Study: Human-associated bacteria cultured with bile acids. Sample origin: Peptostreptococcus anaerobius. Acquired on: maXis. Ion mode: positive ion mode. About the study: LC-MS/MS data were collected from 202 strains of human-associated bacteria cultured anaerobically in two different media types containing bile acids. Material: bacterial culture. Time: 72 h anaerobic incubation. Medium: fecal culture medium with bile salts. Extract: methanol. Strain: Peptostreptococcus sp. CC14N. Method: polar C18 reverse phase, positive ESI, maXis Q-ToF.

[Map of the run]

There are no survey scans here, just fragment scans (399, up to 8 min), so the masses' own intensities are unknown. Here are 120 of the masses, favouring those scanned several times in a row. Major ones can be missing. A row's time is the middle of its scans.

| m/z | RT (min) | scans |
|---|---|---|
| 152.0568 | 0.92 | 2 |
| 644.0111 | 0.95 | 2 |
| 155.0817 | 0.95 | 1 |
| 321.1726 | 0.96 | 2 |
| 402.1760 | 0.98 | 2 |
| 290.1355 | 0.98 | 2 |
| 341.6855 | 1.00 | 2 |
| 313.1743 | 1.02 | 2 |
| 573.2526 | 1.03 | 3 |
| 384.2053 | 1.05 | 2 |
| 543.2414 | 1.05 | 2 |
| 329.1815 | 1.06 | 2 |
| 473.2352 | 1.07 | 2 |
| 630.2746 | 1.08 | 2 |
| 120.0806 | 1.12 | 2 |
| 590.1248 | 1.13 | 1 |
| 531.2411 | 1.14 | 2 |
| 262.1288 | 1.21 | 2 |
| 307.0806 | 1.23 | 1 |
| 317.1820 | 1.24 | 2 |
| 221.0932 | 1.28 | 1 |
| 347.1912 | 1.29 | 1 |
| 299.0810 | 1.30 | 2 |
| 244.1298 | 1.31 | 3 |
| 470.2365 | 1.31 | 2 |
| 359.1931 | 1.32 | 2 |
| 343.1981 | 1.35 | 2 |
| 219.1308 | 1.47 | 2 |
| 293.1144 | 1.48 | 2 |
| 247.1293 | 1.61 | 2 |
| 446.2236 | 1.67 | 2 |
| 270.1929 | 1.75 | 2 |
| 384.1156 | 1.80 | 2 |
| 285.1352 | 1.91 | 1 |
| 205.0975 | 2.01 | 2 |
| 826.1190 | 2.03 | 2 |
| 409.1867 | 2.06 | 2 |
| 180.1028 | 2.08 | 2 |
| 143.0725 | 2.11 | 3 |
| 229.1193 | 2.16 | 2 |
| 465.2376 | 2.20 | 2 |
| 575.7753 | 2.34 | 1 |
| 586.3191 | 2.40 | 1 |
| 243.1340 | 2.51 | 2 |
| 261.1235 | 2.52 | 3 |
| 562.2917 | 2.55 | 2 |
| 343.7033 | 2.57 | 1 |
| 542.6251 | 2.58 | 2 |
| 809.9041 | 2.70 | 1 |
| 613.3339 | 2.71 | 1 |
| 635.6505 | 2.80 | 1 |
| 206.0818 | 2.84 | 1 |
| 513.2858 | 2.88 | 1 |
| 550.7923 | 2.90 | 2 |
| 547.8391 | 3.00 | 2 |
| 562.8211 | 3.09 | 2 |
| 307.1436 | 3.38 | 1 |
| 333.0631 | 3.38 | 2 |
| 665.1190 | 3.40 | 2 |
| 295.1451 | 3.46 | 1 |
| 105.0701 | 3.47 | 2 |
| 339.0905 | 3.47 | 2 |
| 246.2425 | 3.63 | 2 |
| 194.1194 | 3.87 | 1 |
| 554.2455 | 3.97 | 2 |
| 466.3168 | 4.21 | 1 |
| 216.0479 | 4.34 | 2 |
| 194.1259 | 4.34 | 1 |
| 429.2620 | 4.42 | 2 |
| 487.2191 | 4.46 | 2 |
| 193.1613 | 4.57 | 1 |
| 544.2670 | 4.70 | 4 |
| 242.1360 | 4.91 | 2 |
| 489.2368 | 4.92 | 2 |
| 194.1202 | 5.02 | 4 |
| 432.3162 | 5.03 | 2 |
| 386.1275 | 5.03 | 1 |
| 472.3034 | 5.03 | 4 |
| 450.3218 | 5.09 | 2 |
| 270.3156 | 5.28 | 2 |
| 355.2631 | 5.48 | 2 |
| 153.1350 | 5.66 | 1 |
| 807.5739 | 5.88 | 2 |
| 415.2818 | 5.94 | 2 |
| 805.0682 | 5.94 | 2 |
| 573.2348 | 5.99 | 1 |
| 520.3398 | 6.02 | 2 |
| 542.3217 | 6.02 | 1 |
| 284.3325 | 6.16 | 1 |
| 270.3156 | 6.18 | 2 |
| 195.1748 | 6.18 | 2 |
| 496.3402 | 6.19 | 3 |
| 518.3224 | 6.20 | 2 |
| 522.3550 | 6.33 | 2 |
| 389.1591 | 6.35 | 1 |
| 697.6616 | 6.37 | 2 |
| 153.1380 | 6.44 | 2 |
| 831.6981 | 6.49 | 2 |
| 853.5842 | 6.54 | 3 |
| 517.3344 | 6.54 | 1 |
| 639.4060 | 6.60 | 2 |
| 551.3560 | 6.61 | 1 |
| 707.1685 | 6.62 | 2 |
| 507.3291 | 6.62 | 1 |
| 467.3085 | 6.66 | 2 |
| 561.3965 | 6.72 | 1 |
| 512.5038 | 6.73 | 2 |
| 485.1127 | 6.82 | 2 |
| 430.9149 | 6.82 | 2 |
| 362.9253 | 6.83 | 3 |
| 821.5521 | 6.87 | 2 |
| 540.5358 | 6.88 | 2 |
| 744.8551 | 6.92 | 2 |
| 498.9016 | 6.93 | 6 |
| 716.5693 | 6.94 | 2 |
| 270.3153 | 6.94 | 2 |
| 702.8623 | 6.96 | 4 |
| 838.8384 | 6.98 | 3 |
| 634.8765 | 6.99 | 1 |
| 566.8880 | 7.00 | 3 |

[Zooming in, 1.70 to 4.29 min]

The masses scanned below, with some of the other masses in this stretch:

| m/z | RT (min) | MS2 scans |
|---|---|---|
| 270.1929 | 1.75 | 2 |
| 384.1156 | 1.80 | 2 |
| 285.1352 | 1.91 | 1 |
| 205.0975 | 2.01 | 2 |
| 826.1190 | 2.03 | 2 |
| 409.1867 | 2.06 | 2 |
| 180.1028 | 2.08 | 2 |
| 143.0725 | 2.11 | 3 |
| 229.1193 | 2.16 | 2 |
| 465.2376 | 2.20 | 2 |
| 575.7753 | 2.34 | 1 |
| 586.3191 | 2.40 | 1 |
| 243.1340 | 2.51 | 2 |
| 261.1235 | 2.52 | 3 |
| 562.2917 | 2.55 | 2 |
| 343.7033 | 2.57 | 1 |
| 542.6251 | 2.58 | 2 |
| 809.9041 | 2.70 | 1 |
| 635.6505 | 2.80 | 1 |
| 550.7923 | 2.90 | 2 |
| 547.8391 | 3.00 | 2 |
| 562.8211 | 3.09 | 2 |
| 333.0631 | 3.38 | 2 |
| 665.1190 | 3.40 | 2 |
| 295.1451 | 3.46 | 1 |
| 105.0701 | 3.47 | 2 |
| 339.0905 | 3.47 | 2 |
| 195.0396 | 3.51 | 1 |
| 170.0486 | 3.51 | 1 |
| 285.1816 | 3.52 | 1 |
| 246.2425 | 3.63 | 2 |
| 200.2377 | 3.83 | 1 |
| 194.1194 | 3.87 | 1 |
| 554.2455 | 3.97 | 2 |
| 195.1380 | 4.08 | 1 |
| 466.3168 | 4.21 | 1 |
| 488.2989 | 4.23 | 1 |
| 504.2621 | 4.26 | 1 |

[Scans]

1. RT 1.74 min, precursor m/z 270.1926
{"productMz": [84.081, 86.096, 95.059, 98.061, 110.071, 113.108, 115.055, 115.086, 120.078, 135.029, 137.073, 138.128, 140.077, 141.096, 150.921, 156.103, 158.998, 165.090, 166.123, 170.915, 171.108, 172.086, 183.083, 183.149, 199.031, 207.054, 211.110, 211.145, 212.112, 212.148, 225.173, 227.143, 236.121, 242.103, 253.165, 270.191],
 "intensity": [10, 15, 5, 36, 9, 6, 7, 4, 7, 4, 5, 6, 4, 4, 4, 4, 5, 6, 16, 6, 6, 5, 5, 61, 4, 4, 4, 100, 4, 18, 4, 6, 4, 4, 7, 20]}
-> Ion C12H24N5O2+, likely [M+H]+ of C12H23N5O2; structure open. (p = 0.93). Class: Carboxylic acids and derivatives.
Possible structures for C12H23N5O2 [M+H]+ (probability): cyclo(L-Leu-Arg), CC(C)CC1NC(=O)C(CCCNC(=N)N)NC1=O, p=0.49 | CCC(C)C1NC(=O)C(CCCNC(=N)N)NC1=O (in silico), p=0.08 | none of these, p=0.43
Fragment ions: 270.191 = C12H24N5O2+ (precursor) | 211.145 = C11H19N2O2+ (CH5N3 lost) | 166.123 = C10H16NO+ | 138.128 = C9H16N+ | 120.078 = C3H10N3O2+ | 113.108 = C6H13N2+ | 110.071 = C5H8N3+ | 98.061 = C5H8NO+ | 86.096 = C5H12N+ | 84.081 = C5H10N+

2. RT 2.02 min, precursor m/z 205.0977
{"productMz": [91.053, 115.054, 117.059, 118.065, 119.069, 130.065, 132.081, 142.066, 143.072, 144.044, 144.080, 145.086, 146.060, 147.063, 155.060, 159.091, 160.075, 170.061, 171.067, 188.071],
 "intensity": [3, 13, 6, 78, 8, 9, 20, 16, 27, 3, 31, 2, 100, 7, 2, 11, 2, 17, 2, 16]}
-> Neutral formula C11H12N2O2 ([M+H]+); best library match Tryptophan, SMILES NC(Cc1c[nH]c2ccccc12)C(=O)O. A positional isomer or stereoisomer could give the same spectrum. Compound class: Indoles and derivatives.
Fragment ions: 188.071 = C11H10NO2+ (NH3 lost) | 170.061 = C11H8NO+ (H2O + NH3 lost) | 159.091 = C10H11N2+ tryptophan immonium | 146.060 = C9H8NO+ (C2H5NO lost) | 144.080 = C10H10N+ (CH3NO2 lost) | 142.066 = C10H8N+ (CH5NO2 lost) | 132.081 = C9H10N+ from *Cc1c[nH]c2ccccc12 | 130.065 = C9H8N+ indolylmethyl (quinolinium) | 118.065 = C8H8N+ from *c1c[nH]c2ccccc12 | 115.054 = C9H7+ (C2H6N2O2 lost)

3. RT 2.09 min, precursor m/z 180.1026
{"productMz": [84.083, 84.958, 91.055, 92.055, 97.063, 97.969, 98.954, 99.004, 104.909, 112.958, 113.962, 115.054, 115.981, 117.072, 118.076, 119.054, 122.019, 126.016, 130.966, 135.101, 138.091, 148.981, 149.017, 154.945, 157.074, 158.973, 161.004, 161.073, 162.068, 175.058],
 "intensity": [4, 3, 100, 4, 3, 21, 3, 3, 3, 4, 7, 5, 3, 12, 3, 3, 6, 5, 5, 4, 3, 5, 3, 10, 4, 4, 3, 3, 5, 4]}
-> The ion is C10H14NO2+. (p = 0.95).
Fragment ions: 115.054 = C9H7+ | 91.055 = C7H7+ (C3H7NO2 lost)

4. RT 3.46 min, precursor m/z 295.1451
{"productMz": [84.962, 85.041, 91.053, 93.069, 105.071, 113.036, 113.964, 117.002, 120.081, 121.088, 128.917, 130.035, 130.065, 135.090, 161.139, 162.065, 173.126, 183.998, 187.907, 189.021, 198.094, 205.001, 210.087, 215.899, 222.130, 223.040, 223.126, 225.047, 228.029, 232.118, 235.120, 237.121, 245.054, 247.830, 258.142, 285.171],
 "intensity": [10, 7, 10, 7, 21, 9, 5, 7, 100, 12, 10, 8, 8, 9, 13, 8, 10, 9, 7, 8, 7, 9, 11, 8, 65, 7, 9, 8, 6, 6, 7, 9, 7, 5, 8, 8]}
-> Ion C18H19N2O2+, likely [M+H]+ of C18H18N2O2; structure open. This scan alone may not settle the call. (p = 0.75).
Fragment ions: 130.065 = C9H8N+ | 121.088 = C8H11N+• | 120.081 = C8H10N+ | 105.071 = C8H9+ | 93.069 = C7H9+ | 91.053 = C7H7+

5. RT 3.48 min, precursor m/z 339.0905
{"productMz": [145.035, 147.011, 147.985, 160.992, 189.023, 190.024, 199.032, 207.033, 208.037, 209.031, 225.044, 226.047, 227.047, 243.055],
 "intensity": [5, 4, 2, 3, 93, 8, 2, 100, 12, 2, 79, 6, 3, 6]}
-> Likely siloxane background ion. (p = 0.95)

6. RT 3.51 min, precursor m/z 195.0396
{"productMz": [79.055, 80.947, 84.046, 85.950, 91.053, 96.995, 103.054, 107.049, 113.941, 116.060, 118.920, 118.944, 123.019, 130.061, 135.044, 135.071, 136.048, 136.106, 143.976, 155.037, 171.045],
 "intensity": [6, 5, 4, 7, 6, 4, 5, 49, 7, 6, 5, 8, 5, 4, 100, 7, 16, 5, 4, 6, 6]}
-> Candidate ion formulas, none certain: C8H7N2O4+ 0.42.

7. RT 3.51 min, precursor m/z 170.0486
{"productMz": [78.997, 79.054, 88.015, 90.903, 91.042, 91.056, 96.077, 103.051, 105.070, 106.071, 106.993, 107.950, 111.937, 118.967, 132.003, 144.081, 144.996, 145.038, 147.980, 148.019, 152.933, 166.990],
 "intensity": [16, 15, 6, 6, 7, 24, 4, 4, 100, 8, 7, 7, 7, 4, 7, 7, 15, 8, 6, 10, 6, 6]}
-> Low-mass fragments fit 105.070 C8H9+, 79.054 C6H7+.

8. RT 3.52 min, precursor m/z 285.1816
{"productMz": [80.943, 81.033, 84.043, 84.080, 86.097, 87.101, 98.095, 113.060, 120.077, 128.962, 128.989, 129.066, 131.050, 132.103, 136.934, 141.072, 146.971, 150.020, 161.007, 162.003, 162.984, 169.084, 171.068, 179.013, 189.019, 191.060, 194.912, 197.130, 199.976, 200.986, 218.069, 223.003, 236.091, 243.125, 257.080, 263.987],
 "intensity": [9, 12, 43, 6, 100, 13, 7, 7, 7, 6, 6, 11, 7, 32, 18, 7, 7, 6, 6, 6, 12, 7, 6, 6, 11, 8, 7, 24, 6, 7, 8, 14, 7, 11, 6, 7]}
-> Tentative composition C14H25N2O4+. (p = 0.52).
Fragment ions: 132.103 = C6H14NO2+ | 129.066 = C5H9N2O2+ | 113.060 = C6H9O2+ | 86.097 = C5H12N+ | 81.033 = C5H5O+

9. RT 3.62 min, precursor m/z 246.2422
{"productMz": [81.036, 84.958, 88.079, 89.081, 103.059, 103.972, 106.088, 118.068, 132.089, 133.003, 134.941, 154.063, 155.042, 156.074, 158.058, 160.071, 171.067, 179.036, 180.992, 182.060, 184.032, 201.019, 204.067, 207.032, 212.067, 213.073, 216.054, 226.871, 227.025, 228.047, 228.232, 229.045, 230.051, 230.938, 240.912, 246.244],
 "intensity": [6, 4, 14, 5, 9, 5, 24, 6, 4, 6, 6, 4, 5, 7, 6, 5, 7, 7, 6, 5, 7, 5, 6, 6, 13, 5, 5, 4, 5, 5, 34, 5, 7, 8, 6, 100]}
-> Tentative composition C14H32NO2+.

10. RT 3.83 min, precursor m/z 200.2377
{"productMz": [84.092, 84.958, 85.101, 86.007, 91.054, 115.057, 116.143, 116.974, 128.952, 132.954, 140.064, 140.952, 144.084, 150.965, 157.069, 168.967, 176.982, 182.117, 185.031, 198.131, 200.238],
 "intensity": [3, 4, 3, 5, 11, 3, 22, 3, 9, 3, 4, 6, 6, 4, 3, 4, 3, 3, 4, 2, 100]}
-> Tentative composition C13H30N+.

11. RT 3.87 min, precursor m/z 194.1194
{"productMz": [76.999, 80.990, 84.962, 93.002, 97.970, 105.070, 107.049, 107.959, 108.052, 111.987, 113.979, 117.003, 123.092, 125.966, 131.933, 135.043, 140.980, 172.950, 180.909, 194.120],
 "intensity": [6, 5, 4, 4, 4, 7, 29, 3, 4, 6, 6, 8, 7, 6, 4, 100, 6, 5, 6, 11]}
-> Low-mass fragments fit 107.049 C7H7O+, 105.070 C8H9+.

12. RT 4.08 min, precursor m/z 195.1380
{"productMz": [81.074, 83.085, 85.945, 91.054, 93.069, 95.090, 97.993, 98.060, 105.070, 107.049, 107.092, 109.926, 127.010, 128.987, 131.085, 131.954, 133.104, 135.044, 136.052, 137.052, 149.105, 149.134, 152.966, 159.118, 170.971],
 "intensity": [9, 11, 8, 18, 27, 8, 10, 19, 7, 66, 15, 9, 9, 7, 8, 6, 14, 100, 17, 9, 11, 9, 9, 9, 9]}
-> Ion C12H19O2+, likely [M+H]+ of C12H18O2; structure open. Much of the strong signal is not assigned to this ion.

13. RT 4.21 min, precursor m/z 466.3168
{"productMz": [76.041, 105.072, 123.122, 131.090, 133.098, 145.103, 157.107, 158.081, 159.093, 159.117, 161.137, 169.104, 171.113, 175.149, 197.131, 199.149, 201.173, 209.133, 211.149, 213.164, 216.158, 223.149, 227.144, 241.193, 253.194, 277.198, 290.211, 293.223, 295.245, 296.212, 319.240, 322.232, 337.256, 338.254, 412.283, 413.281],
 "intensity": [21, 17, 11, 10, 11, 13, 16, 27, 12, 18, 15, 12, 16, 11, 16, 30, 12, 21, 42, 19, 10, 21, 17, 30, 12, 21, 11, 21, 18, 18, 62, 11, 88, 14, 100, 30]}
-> The ion is C26H44NO6+.

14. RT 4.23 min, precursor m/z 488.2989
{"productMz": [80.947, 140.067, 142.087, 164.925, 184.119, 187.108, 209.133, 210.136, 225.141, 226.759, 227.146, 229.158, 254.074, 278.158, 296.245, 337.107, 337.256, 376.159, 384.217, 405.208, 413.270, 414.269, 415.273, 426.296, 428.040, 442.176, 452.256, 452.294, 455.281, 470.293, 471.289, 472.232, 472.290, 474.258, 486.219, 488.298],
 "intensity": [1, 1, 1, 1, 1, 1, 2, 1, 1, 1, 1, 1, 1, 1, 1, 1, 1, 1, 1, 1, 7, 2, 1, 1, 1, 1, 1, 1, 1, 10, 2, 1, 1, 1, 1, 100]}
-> The ion is C26H43NNaO6+.

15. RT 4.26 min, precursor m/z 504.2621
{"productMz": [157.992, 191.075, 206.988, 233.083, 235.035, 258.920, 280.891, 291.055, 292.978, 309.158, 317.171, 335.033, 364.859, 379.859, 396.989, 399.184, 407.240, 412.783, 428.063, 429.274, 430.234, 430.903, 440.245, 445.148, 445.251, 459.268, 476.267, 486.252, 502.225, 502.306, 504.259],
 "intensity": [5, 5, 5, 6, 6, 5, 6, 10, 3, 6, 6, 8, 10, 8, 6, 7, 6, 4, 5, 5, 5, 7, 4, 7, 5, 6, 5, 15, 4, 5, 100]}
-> Neutral losses: H2O to 486.252, CO to 476.267, CH2O2 + H2O to 440.245.

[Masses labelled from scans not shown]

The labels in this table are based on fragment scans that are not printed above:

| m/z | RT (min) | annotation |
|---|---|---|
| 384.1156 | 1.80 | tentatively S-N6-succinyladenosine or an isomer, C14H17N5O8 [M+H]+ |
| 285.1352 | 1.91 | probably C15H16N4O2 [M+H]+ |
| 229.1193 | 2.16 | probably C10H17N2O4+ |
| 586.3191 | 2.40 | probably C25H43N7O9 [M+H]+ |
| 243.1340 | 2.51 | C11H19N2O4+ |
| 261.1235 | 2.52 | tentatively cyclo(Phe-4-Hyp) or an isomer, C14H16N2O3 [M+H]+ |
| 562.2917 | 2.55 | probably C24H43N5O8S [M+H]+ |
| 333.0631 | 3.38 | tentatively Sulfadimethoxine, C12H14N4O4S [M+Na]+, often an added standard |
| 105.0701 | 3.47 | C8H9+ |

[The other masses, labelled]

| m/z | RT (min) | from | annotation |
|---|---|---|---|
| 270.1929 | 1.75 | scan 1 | probably C12H23N5O2 [M+H]+ |
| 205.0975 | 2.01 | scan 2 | putatively Tryptophan, C11H12N2O2 [M+H]+ |
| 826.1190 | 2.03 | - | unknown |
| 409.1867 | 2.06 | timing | probably [2M+H]+ of the molecule that gives 205.0975 (putatively Tryptophan) |
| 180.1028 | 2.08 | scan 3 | C10H14NO2+ |
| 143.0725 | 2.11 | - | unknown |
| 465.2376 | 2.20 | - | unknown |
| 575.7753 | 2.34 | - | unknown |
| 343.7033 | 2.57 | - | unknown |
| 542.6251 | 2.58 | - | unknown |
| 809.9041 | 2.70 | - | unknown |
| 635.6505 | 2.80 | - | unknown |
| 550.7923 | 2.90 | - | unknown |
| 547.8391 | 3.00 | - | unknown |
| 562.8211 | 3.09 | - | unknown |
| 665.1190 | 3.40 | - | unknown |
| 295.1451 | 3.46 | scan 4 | probably C18H18N2O2 [M+H]+ |
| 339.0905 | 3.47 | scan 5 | probably a siloxane background ion |
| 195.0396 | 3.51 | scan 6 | unknown |
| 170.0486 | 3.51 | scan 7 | unknown |
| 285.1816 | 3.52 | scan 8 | tentatively C14H25N2O4+ |
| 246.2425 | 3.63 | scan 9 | tentatively C14H32NO2+ |
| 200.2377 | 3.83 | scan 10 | tentatively C13H30N+ |
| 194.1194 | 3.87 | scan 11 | unknown |
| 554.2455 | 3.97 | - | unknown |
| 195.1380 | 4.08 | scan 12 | probably C12H18O2 [M+H]+ (the spectrum may be mixed) |
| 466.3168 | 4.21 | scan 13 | probably C26H44NO6+ |
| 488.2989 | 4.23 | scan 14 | probably C26H43NNaO6+ |
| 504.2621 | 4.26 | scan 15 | unknown |

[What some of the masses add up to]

- At 2.01 min, 2 masses probably come from one molecule, putatively Tryptophan (C11H12N2O2): 205.0975 [M+H]+ and 409.1867 [2M+H]+.